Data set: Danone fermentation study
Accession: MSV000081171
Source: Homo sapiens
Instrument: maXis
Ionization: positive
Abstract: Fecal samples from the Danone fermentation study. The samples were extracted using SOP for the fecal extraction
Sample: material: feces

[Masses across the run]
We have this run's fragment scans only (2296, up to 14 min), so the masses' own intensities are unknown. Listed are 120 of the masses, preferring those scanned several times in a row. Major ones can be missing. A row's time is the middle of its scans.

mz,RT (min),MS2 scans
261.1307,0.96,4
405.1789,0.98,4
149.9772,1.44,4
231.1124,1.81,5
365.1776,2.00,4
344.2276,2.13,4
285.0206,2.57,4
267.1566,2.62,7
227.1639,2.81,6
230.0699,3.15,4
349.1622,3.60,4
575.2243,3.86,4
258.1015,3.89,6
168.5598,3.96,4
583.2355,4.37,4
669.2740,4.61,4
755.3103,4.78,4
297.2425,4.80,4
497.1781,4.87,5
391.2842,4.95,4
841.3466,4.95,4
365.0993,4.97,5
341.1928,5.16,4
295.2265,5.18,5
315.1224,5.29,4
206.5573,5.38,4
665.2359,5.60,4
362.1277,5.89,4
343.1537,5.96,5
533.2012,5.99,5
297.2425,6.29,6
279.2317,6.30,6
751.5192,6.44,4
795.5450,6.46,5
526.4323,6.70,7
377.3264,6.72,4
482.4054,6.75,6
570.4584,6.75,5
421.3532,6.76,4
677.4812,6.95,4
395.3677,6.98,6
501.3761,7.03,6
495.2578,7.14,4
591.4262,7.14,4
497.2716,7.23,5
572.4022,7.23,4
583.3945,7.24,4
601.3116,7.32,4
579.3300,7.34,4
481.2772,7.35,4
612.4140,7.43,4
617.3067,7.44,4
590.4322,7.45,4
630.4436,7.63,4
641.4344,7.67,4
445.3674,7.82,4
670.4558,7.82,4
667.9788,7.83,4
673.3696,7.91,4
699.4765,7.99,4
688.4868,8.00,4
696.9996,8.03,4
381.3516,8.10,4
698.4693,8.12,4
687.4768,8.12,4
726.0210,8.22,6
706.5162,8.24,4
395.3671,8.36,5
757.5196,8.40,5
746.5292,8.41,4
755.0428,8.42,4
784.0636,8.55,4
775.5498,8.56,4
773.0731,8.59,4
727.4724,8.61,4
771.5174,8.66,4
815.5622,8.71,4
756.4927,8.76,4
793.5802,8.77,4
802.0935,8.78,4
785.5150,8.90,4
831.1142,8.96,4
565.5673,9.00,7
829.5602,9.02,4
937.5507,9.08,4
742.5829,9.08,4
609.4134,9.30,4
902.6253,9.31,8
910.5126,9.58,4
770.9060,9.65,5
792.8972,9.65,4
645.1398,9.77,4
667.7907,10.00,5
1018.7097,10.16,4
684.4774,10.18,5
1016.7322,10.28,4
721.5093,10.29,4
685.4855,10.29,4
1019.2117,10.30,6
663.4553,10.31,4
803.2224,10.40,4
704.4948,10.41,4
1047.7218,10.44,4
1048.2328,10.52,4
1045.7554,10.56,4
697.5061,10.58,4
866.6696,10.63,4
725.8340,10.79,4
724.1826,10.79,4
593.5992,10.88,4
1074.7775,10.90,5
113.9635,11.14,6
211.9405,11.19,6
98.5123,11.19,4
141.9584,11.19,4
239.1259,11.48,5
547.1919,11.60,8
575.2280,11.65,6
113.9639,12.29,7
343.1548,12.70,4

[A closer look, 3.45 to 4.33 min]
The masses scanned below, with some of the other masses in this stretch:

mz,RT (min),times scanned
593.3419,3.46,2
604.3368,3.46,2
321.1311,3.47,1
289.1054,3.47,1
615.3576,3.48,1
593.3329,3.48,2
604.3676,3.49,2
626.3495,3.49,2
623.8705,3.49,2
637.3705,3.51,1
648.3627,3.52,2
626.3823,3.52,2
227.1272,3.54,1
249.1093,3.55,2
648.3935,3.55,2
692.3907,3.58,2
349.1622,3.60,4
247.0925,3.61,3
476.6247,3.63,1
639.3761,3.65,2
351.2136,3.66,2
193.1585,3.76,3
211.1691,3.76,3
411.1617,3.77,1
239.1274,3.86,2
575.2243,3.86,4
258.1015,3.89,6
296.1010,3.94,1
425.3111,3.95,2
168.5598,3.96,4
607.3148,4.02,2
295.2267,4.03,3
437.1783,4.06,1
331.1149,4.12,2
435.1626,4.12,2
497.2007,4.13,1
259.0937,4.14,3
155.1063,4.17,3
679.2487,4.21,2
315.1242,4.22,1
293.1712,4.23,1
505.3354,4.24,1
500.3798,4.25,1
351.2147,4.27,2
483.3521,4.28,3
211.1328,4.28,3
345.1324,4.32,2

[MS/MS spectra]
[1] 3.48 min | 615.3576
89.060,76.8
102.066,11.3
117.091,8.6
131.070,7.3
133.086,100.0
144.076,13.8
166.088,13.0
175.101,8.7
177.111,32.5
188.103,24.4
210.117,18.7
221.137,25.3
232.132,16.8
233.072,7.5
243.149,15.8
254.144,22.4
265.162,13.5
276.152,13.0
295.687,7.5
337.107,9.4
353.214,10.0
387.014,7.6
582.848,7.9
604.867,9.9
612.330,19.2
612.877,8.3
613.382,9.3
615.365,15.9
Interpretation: Fragments with one fitting formula: 144.076 C5H10N3O2+, 133.086 C6H13O3+, 131.070 C6H11O3+, 117.091 C6H13O2+, 89.060 C4H9O2+. Possible markers: 133.086 (polyethylene glycol unit), 89.060 (polyethylene glycol unit).

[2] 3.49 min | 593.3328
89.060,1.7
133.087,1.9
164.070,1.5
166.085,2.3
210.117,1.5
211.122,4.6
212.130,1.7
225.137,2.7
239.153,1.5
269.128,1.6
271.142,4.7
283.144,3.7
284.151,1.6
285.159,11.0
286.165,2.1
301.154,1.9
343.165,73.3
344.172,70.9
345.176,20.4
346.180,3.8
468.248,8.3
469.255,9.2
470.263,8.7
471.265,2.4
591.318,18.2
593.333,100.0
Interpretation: Likely formula C33H44N4O6 ([M+H]+, ion C33H45N4O6+). Likely class: Tetrapyrroles and derivatives.
Assigned peaks:
- 593.333 precursor
- 470.263 C26H36N3O5+ (C7H9NO lost)
- 469.255 C28H37O6+ (C5H8N4 lost)
- 468.248 C26H34N3O5+ (C7H11NO lost)
- 344.172 C19H24N2O4+•
- 343.165 C19H23N2O4+
- 285.159 C17H21N2O2+
- 283.144 C17H19N2O2+
- 271.142 C16H19N2O2+
- 211.122 C14H15N2+
Ranked candidates for C33H44N4O6 [M+H]+:
- CCC1=C(C)C(=O)NC1CC1=NC(=Cc2[nH]c(CC3NC(=O)C(CC)C3C)c(C)c2CCC(=O)O)C(CCC(=O)O)=C1C (in silico): 12%
- CCC=C(C)C(Cc1[nH]c(C=C2N=C(CC3NC(=O)C(C)=C3CC)C(C)=C2CCC(=O)O)c(CCC(=O)O)c1C)NC=O: 4%
- other: 84%

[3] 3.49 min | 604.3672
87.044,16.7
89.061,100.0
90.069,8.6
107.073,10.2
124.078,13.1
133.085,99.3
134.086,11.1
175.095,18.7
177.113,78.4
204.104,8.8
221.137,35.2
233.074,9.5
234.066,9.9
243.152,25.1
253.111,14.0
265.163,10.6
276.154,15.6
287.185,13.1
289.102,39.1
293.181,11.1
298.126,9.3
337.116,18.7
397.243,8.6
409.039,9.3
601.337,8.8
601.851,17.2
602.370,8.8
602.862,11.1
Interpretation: Ion formula C30H54NO11+; adduct and structure open. A better scan would help confirm this.

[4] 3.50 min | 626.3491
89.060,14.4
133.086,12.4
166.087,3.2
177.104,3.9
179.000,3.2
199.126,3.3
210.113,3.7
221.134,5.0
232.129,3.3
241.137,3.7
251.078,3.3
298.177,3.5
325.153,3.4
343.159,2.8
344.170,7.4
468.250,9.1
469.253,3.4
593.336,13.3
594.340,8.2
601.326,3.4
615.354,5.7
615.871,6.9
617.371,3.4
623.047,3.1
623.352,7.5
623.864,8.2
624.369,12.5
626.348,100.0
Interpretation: Best ion formula, uncertain: C30H53NNaO11+. Another ion of the same compound would help confirm this.

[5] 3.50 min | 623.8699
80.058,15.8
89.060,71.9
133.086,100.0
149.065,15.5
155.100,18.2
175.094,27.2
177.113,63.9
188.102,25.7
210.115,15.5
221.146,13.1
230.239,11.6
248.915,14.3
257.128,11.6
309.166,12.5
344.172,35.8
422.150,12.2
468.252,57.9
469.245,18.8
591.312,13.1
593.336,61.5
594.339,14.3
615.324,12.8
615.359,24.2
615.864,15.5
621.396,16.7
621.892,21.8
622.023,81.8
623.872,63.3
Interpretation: Fragments with one fitting formula: 133.086 C6H13O3+, 89.060 C4H9O2+. Possible markers: 133.086 (polyethylene glycol unit), 89.060 (polyethylene glycol unit).

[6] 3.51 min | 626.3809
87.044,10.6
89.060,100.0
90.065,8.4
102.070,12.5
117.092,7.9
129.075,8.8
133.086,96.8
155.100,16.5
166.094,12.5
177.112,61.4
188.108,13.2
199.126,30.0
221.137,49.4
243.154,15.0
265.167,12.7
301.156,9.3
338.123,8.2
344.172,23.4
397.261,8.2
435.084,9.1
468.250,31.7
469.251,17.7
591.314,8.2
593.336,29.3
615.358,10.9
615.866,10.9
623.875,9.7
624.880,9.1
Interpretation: Best ion formula, uncertain: C33H57NO8P+.
Assigned peaks:
- 468.250 C24H39NO6P+ (C9H18O2 lost)
- 301.156 C15H26O4P+
- 265.167 C15H23NO3+•
- 188.108 C12H14NO+
- 117.092 C6H13O2+
- 87.044 C4H7O2+

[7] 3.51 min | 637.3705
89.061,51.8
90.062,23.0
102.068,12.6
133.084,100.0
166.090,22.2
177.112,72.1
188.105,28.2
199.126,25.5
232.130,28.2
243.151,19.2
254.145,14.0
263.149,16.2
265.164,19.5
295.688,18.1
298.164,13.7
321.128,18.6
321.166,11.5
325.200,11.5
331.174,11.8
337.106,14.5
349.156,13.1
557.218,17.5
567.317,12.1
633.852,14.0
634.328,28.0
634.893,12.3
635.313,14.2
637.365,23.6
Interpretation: Best ion formula, uncertain: C36H54NaO8+. A better scan would help confirm this.

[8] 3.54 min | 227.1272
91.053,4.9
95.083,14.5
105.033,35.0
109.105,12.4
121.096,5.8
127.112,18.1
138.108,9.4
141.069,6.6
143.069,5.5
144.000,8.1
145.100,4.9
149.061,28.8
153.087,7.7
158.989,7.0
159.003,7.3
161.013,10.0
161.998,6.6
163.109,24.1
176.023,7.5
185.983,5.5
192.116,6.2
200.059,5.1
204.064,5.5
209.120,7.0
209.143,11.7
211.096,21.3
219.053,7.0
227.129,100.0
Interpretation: Ion formula C12H19O4+; adduct and structure open.

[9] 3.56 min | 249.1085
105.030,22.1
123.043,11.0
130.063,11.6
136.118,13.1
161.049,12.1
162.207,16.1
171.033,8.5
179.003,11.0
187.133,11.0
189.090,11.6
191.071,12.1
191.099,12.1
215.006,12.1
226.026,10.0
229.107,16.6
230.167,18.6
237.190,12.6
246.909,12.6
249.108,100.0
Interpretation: Best ion formula, uncertain: C12H18NaO4+. A better scan would help confirm this.

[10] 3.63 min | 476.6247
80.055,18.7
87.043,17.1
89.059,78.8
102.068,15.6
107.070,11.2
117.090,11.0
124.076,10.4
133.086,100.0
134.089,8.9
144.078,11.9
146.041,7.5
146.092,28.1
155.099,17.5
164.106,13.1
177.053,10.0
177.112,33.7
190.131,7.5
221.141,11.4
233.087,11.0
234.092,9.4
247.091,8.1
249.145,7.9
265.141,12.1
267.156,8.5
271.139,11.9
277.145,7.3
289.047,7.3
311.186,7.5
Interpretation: Fragments with one fitting formula: 124.076 C7H10NO+, 107.070 C4H11O3+, 89.059 C4H9O2+, 87.043 C4H7O2+. Possible markers: 89.059 (polyethylene glycol unit).

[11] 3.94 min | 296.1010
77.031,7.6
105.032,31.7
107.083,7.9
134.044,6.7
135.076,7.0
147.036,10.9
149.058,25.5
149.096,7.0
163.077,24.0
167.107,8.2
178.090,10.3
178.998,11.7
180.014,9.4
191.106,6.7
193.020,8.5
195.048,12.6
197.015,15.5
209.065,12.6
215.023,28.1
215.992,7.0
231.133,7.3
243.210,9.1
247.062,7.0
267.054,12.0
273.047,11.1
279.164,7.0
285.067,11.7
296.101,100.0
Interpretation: Fragments with one fitting formula: 149.096 C10H13O+.

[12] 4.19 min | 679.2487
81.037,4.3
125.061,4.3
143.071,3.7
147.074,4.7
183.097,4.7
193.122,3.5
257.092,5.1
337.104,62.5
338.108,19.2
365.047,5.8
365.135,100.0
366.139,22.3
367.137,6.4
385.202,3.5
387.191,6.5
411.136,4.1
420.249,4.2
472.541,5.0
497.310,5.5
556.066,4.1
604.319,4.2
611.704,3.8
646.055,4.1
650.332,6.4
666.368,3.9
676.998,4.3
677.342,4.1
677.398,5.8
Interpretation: Best ion formula, uncertain: C35H35N8O5S+. A better scan would help confirm this.
Assigned peaks:
- 183.097 C5H15N2O5+
Ranked candidates for C35H34N8O5S [M+H]+:
- [C-]#[N+]C(=Cc1cc2c(s1)-c1ccc(N(C)CCOC(=O)NCc3ccc(COc4nc(N)nc5nc[nH]c45)cc3)cc1C2(C)C)C(=O)OC: 13%
- COC(=O)C(C#N)=Cc1cc2c(s1)-c1ccc(N(C)CCOC(=O)NCc3ccc(COc4nc(N)nc5nc[nH]c45)cc3)cc1C2(C)C: 6%
- other: 81%

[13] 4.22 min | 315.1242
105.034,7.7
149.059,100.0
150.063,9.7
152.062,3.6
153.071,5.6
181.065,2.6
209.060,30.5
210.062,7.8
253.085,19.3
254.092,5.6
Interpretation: Tentatively Diethylene glycol dibenzoate, O=C(OCCOCCOC(=O)c1ccccc1)c1ccccc1 (C18H18O5, [M+H]+).
Assigned peaks:
- 253.085 C16H13O3+ (C2H6O2 lost)
- 209.060 C14H9O2+ (C4H10O3 lost)
- 153.071 C12H9+ (C6H10O5 lost)
- 149.059 C9H9O2+ (C9H10O3 lost)
- 105.034 C7H5O+
Ranked candidates for C18H18O5 [M+H]+:
- Diethylene glycol dibenzoate, O=C(OCCOCCOC(=O)c1ccccc1)c1ccccc1: 52%
- O=C(OCCOCCO)c1ccc(C(=O)c2ccccc2)cc1 (in silico): 8%
- other: 40%

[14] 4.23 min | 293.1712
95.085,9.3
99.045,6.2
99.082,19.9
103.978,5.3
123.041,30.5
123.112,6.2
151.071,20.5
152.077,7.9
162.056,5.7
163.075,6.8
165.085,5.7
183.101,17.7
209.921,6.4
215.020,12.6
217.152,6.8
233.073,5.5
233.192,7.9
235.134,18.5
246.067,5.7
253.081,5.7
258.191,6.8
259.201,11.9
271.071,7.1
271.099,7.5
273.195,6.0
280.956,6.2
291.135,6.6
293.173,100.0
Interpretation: Best ion formula, uncertain: C15H26NaO4+. A better scan would help confirm this.

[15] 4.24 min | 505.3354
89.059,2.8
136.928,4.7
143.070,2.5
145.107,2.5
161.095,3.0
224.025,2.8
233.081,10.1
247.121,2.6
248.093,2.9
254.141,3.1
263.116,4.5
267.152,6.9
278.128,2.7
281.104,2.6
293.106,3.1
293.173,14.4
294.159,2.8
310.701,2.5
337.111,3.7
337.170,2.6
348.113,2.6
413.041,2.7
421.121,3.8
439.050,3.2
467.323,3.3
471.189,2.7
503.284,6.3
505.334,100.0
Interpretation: Best ion formula, uncertain: C24H50NaO9+. Another ion of the same compound would help confirm this.

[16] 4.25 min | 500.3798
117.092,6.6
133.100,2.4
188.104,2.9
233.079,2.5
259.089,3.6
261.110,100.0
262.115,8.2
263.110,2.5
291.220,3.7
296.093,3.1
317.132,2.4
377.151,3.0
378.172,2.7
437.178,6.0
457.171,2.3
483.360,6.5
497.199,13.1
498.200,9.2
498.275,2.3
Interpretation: Best ion formula, uncertain: C24H54NO9+. A better scan would help confirm this.

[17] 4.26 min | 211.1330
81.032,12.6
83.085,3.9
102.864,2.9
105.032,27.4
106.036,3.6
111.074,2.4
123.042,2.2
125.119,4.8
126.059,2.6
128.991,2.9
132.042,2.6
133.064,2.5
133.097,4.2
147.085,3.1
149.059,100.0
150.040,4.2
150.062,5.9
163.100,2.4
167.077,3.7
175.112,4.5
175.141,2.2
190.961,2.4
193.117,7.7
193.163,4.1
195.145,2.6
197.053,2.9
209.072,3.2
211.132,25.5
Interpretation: Ion formula C12H19O3+; adduct and structure open. A better scan would help confirm this.
Assigned peaks:
- 211.132 precursor
- 175.112 C12H15O+ (2 H2O lost)
- 149.059 C9H9O2+

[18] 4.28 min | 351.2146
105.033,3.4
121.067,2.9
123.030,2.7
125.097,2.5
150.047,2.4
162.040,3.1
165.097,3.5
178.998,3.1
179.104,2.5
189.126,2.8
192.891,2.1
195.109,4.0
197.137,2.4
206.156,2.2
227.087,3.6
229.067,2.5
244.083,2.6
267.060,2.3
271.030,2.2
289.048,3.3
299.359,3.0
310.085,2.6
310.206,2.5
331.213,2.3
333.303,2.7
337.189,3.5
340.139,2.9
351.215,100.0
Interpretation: Best ion formula, uncertain: C20H31O5+. A better scan would help confirm this.

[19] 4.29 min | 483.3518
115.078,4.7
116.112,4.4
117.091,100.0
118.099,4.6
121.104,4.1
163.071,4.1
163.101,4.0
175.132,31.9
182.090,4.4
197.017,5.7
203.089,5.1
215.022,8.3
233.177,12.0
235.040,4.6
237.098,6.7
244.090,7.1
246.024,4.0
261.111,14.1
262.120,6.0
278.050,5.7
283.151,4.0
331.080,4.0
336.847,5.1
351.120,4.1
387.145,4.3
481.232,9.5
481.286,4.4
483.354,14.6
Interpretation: [M+H]+ of C24H50O9, probably PPG (8), CC(O)COC(C)COC(C)COC(C)COC(C)COC(C)COC(C)COC(C)CO. Likely class: Organooxygen compounds.
Assigned peaks:
- 483.354 precursor
- 237.098 C9H17O7+
- 175.132 C9H19O3+
- 117.091 C6H13O2+
Ranked candidates for C24H50O9 [M+H]+:
- PPG (8), CC(O)COC(C)COC(C)COC(C)COC(C)COC(C)COC(C)COC(C)CO: 83%
- CC(O)COC(C)COC(C)COC(C)COCC(C)OCC(C)OCC(C)OCC(C)O: 5%
- other: 12%

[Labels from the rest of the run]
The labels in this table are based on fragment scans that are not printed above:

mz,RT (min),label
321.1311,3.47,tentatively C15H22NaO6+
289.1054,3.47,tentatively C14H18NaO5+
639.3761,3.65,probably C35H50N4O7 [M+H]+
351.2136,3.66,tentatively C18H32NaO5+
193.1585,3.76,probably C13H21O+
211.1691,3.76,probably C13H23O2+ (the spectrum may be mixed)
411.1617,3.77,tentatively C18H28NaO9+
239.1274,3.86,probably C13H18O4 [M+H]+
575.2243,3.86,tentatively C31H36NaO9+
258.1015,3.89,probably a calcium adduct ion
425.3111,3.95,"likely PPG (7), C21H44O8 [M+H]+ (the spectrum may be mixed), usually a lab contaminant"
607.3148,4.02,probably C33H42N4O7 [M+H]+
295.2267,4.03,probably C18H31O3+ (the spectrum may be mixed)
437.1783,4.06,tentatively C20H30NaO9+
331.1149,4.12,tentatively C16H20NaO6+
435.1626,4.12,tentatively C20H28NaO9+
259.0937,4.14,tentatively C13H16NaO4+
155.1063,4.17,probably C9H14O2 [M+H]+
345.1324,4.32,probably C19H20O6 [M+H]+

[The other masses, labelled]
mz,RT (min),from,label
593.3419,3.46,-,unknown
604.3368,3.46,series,"probably a PEG-type polymer or detergent, in a series with steps of C2H4O"
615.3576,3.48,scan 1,unknown
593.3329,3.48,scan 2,probably C33H44N4O6 [M+H]+
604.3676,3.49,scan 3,"probably C30H54NO11+, in a PEG-type series, so probably a contaminant"
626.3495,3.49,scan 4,"tentatively C30H53NNaO11+, in a PEG-type series, so probably a contaminant"
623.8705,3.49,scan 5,unknown
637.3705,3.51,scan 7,tentatively C36H54NaO8+
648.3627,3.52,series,"probably a PEG-type polymer or detergent, in a series with steps of C2H4O"
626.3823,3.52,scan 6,"tentatively C33H57NO8P+, in a PEG-type series, so probably a contaminant"
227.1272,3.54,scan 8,probably C12H19O4+
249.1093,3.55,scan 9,tentatively C12H18NaO4+
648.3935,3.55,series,"probably a PEG-type polymer or detergent, in a series with steps of C2H4O"
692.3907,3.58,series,"probably a PEG-type polymer or detergent, in a series with steps of C2H4O"
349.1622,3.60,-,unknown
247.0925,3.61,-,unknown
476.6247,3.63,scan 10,unknown
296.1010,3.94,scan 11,unknown
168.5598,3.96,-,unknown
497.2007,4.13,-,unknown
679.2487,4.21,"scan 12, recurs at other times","tentatively C35H35N8O5S+ (perhaps background, or a peak's tail)"
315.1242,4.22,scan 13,"tentatively Diethylene glycol dibenzoate, C18H18O5 [M+H]+, usually a lab contaminant"
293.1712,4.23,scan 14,tentatively C15H26NaO4+
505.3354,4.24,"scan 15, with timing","probably [M+Na]+ of the molecule that gives 483.3521 (likely PPG (8)), usually a lab contaminant"
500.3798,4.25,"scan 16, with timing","probably [M+NH4]+ of the molecule that gives 483.3521 (likely PPG (8)), usually a lab contaminant"
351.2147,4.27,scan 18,tentatively C20H31O5+
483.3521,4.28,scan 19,"likely PPG (8), C24H50O9 [M+H]+, usually a lab contaminant"
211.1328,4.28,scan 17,probably C12H19O3+

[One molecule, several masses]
- At 4.28 min, 3 masses probably come from one molecule, likely PPG (8) (C24H50O9), usually a lab contaminant: 483.3521 [M+H]+, 505.3354 [M+Na]+ and 500.3798 [M+NH4]+.